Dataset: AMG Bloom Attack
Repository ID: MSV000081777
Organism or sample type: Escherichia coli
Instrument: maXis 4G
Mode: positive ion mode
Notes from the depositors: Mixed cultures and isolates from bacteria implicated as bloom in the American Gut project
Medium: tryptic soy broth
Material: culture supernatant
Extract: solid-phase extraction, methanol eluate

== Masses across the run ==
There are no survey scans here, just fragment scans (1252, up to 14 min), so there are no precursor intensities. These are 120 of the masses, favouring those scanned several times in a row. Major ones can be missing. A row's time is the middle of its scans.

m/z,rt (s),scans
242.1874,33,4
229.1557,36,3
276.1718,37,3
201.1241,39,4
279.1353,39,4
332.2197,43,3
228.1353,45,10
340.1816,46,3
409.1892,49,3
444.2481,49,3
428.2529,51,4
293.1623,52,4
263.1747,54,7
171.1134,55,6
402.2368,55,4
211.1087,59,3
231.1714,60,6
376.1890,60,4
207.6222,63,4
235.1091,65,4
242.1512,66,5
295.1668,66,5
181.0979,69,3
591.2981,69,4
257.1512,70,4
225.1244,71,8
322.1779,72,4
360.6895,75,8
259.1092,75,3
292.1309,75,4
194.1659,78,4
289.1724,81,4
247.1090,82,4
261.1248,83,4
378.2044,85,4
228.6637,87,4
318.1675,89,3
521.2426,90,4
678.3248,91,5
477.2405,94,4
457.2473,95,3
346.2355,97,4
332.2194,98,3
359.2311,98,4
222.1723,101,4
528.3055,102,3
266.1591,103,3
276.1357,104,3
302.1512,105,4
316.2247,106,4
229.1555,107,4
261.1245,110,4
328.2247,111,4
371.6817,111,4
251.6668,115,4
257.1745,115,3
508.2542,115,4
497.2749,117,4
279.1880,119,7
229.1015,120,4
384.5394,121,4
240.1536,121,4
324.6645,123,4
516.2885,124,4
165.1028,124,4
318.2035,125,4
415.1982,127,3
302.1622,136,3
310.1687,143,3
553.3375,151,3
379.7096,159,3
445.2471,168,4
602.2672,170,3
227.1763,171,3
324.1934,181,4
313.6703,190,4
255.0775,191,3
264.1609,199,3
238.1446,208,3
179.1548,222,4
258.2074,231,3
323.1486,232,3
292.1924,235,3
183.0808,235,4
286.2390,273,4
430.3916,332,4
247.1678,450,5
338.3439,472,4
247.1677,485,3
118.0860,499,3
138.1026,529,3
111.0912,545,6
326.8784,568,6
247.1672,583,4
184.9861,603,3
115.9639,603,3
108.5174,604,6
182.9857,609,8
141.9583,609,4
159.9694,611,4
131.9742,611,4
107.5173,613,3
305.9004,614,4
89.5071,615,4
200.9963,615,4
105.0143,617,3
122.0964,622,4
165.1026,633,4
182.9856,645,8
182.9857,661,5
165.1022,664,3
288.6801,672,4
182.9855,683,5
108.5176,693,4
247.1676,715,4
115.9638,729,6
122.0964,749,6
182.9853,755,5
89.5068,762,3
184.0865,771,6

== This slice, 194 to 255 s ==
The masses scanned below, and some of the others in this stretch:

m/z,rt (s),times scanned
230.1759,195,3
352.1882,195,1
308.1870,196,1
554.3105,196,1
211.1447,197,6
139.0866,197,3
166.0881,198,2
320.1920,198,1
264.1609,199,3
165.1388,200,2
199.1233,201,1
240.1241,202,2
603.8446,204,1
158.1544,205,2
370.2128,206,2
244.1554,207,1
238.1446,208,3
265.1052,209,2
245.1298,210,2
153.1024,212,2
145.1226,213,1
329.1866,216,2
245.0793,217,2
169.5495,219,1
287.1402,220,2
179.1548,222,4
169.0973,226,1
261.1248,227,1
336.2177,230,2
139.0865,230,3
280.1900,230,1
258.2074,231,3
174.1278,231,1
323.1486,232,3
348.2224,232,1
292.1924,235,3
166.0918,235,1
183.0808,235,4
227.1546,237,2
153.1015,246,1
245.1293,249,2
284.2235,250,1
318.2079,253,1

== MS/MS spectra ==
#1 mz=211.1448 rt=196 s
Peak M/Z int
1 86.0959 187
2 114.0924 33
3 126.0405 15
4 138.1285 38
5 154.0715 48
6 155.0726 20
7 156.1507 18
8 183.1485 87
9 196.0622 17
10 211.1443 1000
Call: The ion is C11H19N2O2+. (p = 0.96). Class: Carboxylic acids and derivatives.
Ranked candidates for C11H18N2O2 [M+H]+:
Cyclo(proline-leucine), CC(C)CC1NC(=O)C2CCCN2C1=O 0.10
not listed 0.90
Peak assignments:
86.0959 C5H12N+
114.0924 C6H12NO+
138.1285 C9H16N+
183.1485 C10H19N2O+
211.1443 precursor

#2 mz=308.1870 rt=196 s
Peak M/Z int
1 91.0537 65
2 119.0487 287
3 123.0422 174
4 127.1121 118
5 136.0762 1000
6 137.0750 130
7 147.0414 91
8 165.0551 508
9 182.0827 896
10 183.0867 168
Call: Tentative: Tyr-C8:0 (C17H25NO4, [M+H]+), C(=O)(CCCCCCC)NC(Cc1ccc(O)cc1)C(=O)O, or a close isomer. Belongs to Carboxylic acids and derivatives.
Peak assignments:
91.0537 C7H7+
119.0487 C8H7O+
127.1121 C8H15O+
136.0762 C8H10NO+
165.0551 C9H9O3+
182.0827 C9H12NO3+

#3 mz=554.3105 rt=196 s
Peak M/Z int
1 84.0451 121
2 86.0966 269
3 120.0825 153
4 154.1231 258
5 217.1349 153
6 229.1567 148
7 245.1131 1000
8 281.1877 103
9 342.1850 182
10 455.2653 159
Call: Fragments with one fitting formula: 86.0966 C5H12N+, 84.0451 C4H6NO+. Commonly read as 86.0966 (leucine or isoleucine immonium), though other structures fit.

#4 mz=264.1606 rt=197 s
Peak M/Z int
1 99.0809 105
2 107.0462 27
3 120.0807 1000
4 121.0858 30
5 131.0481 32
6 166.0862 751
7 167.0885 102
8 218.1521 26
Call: [M+H]+, C15H21NO3, CCCCCC(=O)NC(Cc1ccccc1)C(=O)O, Phe-C6:0 [level 2].
Peak assignments:
99.0809 C6H11O+
120.0807 C8H10N+ phenylalanine immonium
131.0481 C9H7O+
166.0862 C9H12NO2+
218.1521 C14H20NO+

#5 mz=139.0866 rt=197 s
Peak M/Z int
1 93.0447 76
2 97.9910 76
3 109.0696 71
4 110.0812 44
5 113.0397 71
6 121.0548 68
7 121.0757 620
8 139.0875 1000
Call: C7H11N2O+; most likely C7H10N2O as [M+H]+. No structure assigned. (p = 0.94).
Ranked candidates for C7H10N2O [M+H]+:
3-(1H-imidazol-2-yl)but-2-en-1-ol, CC(=CCO)c1ncc[nH]1 0.20
(5-cyclopropyl-1H-imidazol-2-yl)methanol, OCc1ncc(C2CC2)[nH]1 0.09
1-pyridazin-3-ylpropan-1-ol, CCC(O)c1cccnn1 0.03
not listed 0.68
Peak assignments:
93.0447 C5H5N2+
121.0757 C7H9N2+
139.0875 precursor

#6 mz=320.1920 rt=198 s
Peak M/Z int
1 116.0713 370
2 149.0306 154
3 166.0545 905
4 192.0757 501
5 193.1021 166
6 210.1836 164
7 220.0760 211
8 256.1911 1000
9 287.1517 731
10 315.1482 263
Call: C15H30NO4S+; most likely C15H29NO4S as [M+H]+. No structure assigned. This scan alone may not settle the call. (p = 0.72).
Peak assignments:
116.0713 C5H10NO2+
166.0545 C5H12NO3S+
210.1836 C13H24NO+
256.1911 C14H26NO3+

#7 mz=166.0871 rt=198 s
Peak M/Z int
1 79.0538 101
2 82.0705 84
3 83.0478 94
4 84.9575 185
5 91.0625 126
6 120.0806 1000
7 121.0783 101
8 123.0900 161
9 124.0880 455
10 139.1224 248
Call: C9H12NO2+; most likely C9H11NO2 as [M+H]+. No structure assigned. (p = 0.81).
Peak assignments:
79.0538 C6H7+
83.0478 C5H7O+
120.0806 C8H10N+

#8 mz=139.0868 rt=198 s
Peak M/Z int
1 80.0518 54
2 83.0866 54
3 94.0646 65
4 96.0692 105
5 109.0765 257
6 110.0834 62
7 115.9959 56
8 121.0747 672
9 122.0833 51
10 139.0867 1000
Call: The ion is C7H11N2O+. (p = 1.00).
Peak assignments:
83.0866 C6H11+
94.0646 C6H8N+
109.0765 C6H9N2+
121.0747 C7H9N2+
139.0867 precursor

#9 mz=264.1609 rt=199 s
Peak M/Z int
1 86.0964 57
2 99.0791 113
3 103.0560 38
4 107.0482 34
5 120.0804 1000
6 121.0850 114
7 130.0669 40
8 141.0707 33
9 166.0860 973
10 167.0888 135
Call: C15H21NO3, [M+H]+: Phe-C6:0 or an isomer (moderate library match). CCCCCC(=O)NC(Cc1ccccc1)C(=O)O.
Peak assignments:
99.0791 C6H11O+
120.0804 C8H10N+
166.0860 C9H12NO2+

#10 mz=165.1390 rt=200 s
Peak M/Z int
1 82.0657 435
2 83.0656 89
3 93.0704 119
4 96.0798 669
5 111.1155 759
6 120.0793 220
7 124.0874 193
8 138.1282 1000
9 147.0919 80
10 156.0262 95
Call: C10H17N2+; most likely C10H16N2 as [M+H]+. No structure assigned. (p = 0.92).
Peak assignments:
82.0657 C5H8N+
93.0704 C7H9+
96.0798 C6H10N+
111.1155 C8H15+
120.0793 C8H10N+
138.1282 C9H16N+

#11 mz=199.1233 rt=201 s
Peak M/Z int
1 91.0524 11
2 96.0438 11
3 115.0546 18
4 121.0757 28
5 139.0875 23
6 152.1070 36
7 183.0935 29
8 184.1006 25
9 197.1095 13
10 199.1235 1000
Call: C13H15N2+; most likely C13H14N2 as [M+H]+. No structure assigned.

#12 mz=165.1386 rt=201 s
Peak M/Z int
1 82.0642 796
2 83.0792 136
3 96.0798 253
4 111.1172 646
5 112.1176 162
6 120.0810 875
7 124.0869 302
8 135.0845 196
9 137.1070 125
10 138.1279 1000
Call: C10H17N2+; most likely C10H16N2 as [M+H]+. No structure assigned. (p = 0.84).
Ranked candidates for C10H16N2 [M+H]+:
2,5-diisocyano-2,4-dimethylhexane, [C-]#[N+]C(C)C(C)CC(C)(C)[N+]#[C-] 0.18
2-[(E)-but-2-enyl]piperidine-2-carbonitrile, CC=CCC1(C#N)CCCCN1 0.07
2-(dimethylamino)octa-4,7-dienenitrile, C=CCC=CCC(C#N)N(C)C 0.04
not listed 0.71
Peak assignments:
82.0642 C5H8N+
96.0798 C6H10N+
111.1172 C8H15+
120.0810 C8H10N+
137.1070 C8H13N2+
138.1279 C9H16N+

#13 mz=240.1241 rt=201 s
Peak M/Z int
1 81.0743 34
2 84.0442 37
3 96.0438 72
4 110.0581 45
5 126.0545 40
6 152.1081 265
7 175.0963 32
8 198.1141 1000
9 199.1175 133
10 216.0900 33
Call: C12H18NO4+; most likely C12H17NO4 as [M+H]+. No structure assigned. (p = 0.94).
Peak assignments:
96.0438 C5H6NO+
152.1081 C9H14NO+
198.1141 C10H16NO3+

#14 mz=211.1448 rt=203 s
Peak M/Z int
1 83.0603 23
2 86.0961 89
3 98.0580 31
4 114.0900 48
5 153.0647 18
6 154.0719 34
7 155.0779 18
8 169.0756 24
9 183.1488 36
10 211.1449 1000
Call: [M+H]+ of C11H18N2O2; a weak lead is Cyclo(proline-leucine), CC(C)CC1NC(=O)C2CCCN2C1=O or something close to it.

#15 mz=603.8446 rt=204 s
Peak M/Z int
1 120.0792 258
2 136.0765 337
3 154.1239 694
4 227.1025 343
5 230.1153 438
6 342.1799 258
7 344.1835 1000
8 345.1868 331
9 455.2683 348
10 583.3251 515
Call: Fragments with one fitting formula: 154.1239 C9H16NO+.

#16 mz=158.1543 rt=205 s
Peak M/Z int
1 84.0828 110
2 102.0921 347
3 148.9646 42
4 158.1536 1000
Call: C9H20NO+; most likely C9H19NO as [M+H]+. No structure assigned. (p = 0.92).
Peak assignments:
102.0921 C5H12NO+
158.1536 precursor

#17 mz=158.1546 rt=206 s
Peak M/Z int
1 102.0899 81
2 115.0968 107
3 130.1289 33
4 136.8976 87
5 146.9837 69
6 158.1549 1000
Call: Ion formula probably C9H20NO+.

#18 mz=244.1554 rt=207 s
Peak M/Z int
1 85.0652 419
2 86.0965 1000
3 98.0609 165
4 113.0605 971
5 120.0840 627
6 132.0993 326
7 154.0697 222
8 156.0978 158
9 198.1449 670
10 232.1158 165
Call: Ion formula probably C12H22NO4+. Some main peaks are unassigned, so the spectrum may be mixed.

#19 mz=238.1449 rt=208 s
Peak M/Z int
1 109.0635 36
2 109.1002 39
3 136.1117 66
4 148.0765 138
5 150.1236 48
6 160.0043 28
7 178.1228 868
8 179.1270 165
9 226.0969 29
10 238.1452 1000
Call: C13H20NO3+; most likely C13H19NO3 as [M+H]+. No structure assigned. This scan alone may not settle the call. (p = 0.83).
Peak assignments:
109.0635 C7H9O+
109.1002 C8H13+
136.1117 C9H14N+
148.0765 C9H10NO+
178.1228 C11H16NO+
238.1452 precursor

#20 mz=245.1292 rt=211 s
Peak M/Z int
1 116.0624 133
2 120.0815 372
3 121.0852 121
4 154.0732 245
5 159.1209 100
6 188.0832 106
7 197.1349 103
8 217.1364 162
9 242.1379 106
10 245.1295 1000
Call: Ion formula probably C14H17N2O2+.

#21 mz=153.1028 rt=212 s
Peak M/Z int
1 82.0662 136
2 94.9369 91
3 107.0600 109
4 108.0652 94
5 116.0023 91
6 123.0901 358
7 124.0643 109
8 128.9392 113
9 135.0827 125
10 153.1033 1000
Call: C8H13N2O+; most likely C8H12N2O as [M+H]+. No structure assigned. This scan alone may not settle the call. (p = 0.85).
Peak assignments:
82.0662 C5H8N+
107.0600 C6H7N2+
123.0901 C7H11N2+
153.1033 precursor

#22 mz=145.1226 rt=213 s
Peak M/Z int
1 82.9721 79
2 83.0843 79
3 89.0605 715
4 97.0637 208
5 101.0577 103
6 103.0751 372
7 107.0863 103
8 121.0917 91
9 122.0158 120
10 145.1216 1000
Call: C8H17O2+; most likely C8H16O2 as [M+H]+. No structure assigned. (p = 0.89).
Ranked candidates for C8H16O2 [M+H]+:
octanoate, CCCCCCCC(=O)O 0.38
Methyl heptanoate, CCCCCCC(=O)OC 0.17
Hexyl acetate, CCCCCCOC(C)=O 0.13
not listed 0.32
Peak assignments:
83.0843 C6H11+
97.0637 C6H9O+
103.0751 C5H11O2+
145.1216 precursor

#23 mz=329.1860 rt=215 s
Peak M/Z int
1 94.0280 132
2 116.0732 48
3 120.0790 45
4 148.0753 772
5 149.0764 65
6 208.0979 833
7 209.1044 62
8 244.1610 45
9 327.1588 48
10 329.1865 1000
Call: Ion formula probably C19H25N2O3+. (p = 0.67).
Peak assignments:
94.0280 C5H4NO+
148.0753 C9H10NO+
208.0979 C11H14NO3+
329.1865 precursor

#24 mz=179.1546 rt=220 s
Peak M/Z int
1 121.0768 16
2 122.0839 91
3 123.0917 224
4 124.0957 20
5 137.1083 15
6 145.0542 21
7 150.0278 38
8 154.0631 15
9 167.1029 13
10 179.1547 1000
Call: C11H19N2+; most likely C11H18N2 as [M+H]+. No structure assigned. This scan alone may not settle the call. (p = 0.91).
Ranked candidates for C11H18N2 [M+H]+:
Cc1cnc(C)c(CCC(C)C)n1 0.28
5-Isopentyl-2,3-dimethylpyrazine, Cc1ncc(CCC(C)C)nc1C 0.06
3,5-dimethyl-2-(3-methylbutyl)pyrazine, Cc1cnc(CCC(C)C)c(C)n1 0.04
2,5-Dimethyl-3-(2-methylbutyl)pyrazine, CCC(C)Cc1nc(C)cnc1C 0.03
not listed 0.59
Peak assignments:
121.0768 C7H9N2+
123.0917 C7H11N2+
137.1083 C8H13N2+
179.1547 precursor

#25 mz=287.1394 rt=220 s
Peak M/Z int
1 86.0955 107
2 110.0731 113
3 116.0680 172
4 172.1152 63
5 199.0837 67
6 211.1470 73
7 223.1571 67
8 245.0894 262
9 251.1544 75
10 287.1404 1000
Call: Ion formula probably C16H19N2O3+.

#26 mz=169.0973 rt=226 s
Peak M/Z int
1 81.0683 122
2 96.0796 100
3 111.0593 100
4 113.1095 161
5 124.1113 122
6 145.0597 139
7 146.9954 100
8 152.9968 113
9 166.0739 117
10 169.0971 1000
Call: Ion formula probably C8H13N2O2+. Another ion of the same compound would help confirm this.

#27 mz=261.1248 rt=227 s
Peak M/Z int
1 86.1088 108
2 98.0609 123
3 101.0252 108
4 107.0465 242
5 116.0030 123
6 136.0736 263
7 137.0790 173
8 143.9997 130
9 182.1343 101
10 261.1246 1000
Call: Ion formula probably C14H17N2O3+. This scan alone may not settle the call.

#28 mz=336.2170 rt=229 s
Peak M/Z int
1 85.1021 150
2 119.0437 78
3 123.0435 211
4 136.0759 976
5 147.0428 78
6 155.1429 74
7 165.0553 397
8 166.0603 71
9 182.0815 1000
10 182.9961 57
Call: Level 3: C19H29NO4 | [M+H]+ | C10:0 N-Acyl Tyrosine or isomer | CCCCCCCCCC(=O)NC(Cc1ccc(O)cc1)C(=O)O.
Peak assignments:
85.1021 C6H13+
123.0435 C7H7O2+
136.0759 C8H10NO+
147.0428 C9H7O2+
155.1429 C10H19O+
165.0553 C9H9O3+
182.0815 C9H12NO3+

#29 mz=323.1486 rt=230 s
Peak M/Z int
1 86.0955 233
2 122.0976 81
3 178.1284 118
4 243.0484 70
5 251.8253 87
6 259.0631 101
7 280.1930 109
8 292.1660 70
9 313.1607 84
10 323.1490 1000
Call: Fragments with one fitting formula: 122.0976 C8H12N+, 86.0955 C5H12N+. Commonly read as 86.0955 (leucine or isoleucine immonium), though other structures fit.

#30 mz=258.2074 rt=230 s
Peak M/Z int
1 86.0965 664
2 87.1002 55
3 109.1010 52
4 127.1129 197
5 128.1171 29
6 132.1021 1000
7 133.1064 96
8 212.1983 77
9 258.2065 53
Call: C14H28NO3+; most likely C14H27NO3 as [M+H]+. No structure assigned. (p = 1.00). Class: Carboxylic acids and derivatives.
Ranked candidates for C14H27NO3 [M+H]+:
Leu-C8:0, CCCCCCCC(=O)NC(CC(C)C)C(=O)O 0.14
3-methyl-2-(octanoylamino)pentanoic acid, CCCCCCCC(=O)NC(C(=O)O)C(C)CC (in silico) 0.06
not listed 0.80
Peak assignments:
86.0965 C5H12N+
109.1010 C8H13+
127.1129 C8H15O+
132.1021 C6H14NO2+
258.2065 precursor

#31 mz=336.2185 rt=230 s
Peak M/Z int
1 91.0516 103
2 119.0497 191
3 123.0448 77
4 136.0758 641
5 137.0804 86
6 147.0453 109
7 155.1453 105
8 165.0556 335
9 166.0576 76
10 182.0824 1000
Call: [M+H]+ of C19H29NO4. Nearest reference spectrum C10:0 N-Acyl Tyrosine, CCCCCCCCCC(=O)NC(Cc1ccc(O)cc1)C(=O)O; the fit is partial, so an isomer is as likely. Belongs to Carboxylic acids and derivatives.
Peak assignments:
119.0497 C8H7O+
123.0448 C7H7O2+
136.0758 C8H10NO+
147.0453 C9H7O2+
165.0556 C9H9O3+
182.0824 C9H12NO3+

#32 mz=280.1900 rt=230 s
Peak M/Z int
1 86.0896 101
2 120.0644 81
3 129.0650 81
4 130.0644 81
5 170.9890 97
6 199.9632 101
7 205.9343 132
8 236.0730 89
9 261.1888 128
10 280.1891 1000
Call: Elutes with scan 30, and together they fit one molecule, C14H27NO3, as [M+H]+ there and [M+Na]+ here. That would make the ion C14H27NNaO3+.

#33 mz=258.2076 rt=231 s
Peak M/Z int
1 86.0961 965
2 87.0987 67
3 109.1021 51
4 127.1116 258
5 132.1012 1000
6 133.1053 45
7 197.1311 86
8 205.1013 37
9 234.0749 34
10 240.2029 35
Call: C14H28NO3+; most likely C14H27NO3 as [M+H]+. No structure assigned. (p = 0.97). Class: Carboxylic acids and derivatives.
Ranked candidates for C14H27NO3 [M+H]+:
Leu-C8:0, CCCCCCCC(=O)NC(CC(C)C)C(=O)O 0.14
3-methyl-2-(octanoylamino)pentanoic acid, CCCCCCCC(=O)NC(C(=O)O)C(C)CC (in silico) 0.06
not listed 0.80
Peak assignments:
86.0961 C5H12N+
109.1021 C8H13+
127.1116 C8H15O+
132.1012 C6H14NO2+

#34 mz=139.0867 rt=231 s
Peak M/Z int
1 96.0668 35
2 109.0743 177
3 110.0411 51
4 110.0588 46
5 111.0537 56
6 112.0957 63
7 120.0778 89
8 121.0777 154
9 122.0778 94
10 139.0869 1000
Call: C7H11N2O+; most likely C7H10N2O as [M+H]+. No structure assigned. (p = 0.92).
Ranked candidates for C7H10N2O [M+H]+:
(3-amino-2-methyl-4-pyridinyl)methanol, Cc1nccc(CO)c1N 0.14
4,4a,5,8-tetrahydro-2H-pyrido[2,3-d][1,3]oxazine, C1=CNC2=NCOCC2C1 0.06
(2,5-dimethylpyrimidin-4-yl)methanol, Cc1ncc(C)c(CO)n1 0.04
not listed 0.76
Peak assignments:
109.0743 C6H9N2+
110.0588 C6H8NO+
111.0537 C5H7N2O+
121.0777 C7H9N2+
139.0869 precursor

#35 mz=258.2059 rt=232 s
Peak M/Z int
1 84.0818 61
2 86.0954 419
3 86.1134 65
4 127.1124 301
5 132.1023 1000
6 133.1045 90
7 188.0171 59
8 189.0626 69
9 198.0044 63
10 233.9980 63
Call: C14H28NO3+; most likely C14H27NO3 as [M+H]+. No structure assigned. (p = 0.90). Class: Carboxylic acids and derivatives.
Ranked candidates for C14H27NO3 [M+H]+:
Leu-C8:0, CCCCCCCC(=O)NC(CC(C)C)C(=O)O 0.14
not listed 0.86
Peak assignments:
84.0818 C5H10N+
86.0954 C5H12N+
127.1124 C8H15O+
132.1023 C6H14NO2+

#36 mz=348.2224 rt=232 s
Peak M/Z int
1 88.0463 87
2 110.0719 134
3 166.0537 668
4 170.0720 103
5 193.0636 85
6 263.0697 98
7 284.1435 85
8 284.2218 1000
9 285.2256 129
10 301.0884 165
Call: C17H34NO4S+; most likely C17H33NO4S as [M+H]+. No structure assigned. This scan alone may not settle the call. (p = 0.82).
Peak assignments:
166.0537 C5H12NO3S+
284.2218 C16H30NO3+

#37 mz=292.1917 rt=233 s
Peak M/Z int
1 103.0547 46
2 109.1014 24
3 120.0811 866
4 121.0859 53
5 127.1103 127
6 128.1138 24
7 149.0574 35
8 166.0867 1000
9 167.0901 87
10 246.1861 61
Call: Phe-C8:0, C17H25NO3, [M+H]+, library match (level 2). SMILES CCCCCCCC(=O)NC(Cc1ccccc1)C(=O)O.
Peak assignments:
103.0547 C8H7+
109.1014 C8H13+
120.0811 C8H10N+ phenylalanine immonium
127.1103 C8H15O+
166.0867 C9H12NO2+
246.1861 C16H24NO+

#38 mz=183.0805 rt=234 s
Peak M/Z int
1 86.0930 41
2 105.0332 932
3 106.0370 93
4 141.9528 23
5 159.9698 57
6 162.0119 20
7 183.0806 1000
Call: [M+H]+ of C13H10O; best candidate, uncertain: Benzophenone, O=C(c1ccccc1)c1ccccc1. (p = 0.70). Class: Benzene and substituted derivatives. This scan alone may not settle the call.
Ranked candidates for C13H10O [M+H]+:
Benzophenone, O=C(c1ccccc1)c1ccccc1 0.70
1-phenylhepta-3,5-diyn-1-one, CC#CC#CCC(=O)c1ccccc1 0.06
2-cyclopenta-2,4-dien-1-ylidene-1-phenylethanone, O=C(C=C1C=CC=C1)c1ccccc1 0.04
C=C1C=CC=C1C(=O)c1ccccc1 (in silico) 0.03
not listed 0.17
Peak assignments:
105.0332 C7H5O+
183.0806 precursor

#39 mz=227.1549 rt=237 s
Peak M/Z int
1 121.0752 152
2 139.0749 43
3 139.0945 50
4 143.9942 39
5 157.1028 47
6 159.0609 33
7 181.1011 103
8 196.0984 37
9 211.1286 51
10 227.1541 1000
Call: Ion formula probably C15H19N2+.

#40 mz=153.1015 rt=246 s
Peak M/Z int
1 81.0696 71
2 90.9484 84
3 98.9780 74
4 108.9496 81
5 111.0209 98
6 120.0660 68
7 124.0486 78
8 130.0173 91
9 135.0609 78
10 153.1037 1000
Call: Ion formula probably C8H13N2O+. This scan alone may not settle the call.

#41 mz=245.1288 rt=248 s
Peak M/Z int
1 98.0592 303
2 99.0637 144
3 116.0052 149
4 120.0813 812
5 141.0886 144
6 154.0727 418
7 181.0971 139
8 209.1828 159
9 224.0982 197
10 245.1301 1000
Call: [M+H]+ of C14H16N2O2; a weak lead is cyclo(L-Phe-D-Pro), O=C1NC(Cc2ccccc2)C(=O)N2CCCC12 or something close to it.

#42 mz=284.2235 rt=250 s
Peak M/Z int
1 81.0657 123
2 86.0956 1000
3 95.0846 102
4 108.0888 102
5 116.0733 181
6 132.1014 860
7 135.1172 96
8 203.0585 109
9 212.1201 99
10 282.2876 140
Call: C16H30NO3+; most likely C16H29NO3 as [M+H]+. No structure assigned. (p = 0.94).
Peak assignments:
86.0956 C5H12N+
95.0846 C7H11+
132.1014 C6H14NO2+
135.1172 C10H15+

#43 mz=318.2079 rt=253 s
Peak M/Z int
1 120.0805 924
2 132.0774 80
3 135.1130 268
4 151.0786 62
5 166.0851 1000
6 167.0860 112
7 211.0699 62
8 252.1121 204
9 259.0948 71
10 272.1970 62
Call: The ion is C19H28NO3+. (p = 0.98). Class: Carboxylic acids and derivatives.
Peak assignments:
120.0805 C8H10N+
166.0851 C9H12NO2+

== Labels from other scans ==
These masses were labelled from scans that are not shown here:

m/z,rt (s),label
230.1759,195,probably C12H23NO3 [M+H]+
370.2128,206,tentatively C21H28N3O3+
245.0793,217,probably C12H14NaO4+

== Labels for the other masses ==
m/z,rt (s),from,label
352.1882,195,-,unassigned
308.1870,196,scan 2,"tentatively Tyr-C8:0 or an isomer, C17H25NO4 [M+H]+"
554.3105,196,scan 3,unassigned
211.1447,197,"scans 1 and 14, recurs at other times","tentatively Cyclo(proline-leucine) or an isomer, C11H18N2O2 [M+H]+ (perhaps background, or a peak's tail)"
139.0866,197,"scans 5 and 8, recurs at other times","probably C7H10N2O [M+H]+ (perhaps background, or a peak's tail)"
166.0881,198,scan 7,probably C9H11NO2 [M+H]+
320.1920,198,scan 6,probably C15H29NO4S [M+H]+
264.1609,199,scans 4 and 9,"putatively Phe-C6:0, C15H21NO3 [M+H]+"
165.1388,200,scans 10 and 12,probably C10H16N2 [M+H]+
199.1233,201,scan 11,probably C13H14N2 [M+H]+
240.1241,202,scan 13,probably C12H17NO4 [M+H]+
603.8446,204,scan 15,unassigned
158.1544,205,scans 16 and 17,probably C9H19NO [M+H]+
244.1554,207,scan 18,tentatively C12H22NO4+ (the spectrum may be mixed)
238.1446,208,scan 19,probably C13H19NO3 [M+H]+
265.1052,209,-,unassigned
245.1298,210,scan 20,tentatively C14H17N2O2+
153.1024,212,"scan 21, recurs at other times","probably C8H12N2O [M+H]+ (perhaps background, or a peak's tail)"
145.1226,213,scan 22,probably C8H16O2 [M+H]+
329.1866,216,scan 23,tentatively C19H25N2O3+
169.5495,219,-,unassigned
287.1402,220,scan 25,tentatively C16H19N2O3+
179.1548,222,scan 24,probably C11H18N2 [M+H]+
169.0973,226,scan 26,tentatively C8H13N2O2+
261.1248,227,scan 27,tentatively C14H17N2O3+
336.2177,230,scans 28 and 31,"tentatively C10:0 N-Acyl Tyrosine or an isomer, C19H29NO4 [M+H]+"
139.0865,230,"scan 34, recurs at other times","probably C7H10N2O [M+H]+ (perhaps background, or a peak's tail)"
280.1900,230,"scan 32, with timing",probably [M+Na]+ of the molecule that gives 258.2074 (C14H27NO3)
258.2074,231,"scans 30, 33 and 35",probably C14H27NO3 [M+H]+
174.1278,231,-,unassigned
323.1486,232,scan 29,unassigned
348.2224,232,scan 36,probably C17H33NO4S [M+H]+
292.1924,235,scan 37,"putatively Phe-C8:0, C17H25NO3 [M+H]+"
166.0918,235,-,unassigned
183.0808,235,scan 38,"tentatively Benzophenone, C13H10O [M+H]+, usually a lab contaminant"
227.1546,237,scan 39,tentatively C15H19N2+
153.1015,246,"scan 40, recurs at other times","tentatively C8H13N2O+ (perhaps background, or a peak's tail)"
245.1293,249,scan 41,"tentatively cyclo(L-Phe-D-Pro) or an isomer, C14H16N2O2 [M+H]+"
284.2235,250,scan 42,probably C16H29NO3 [M+H]+
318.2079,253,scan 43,C19H28NO3+

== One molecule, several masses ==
- At 231 s, 2 masses probably come from one molecule, C14H27NO3: 258.2074 [M+H]+ and 280.1900 [M+Na]+.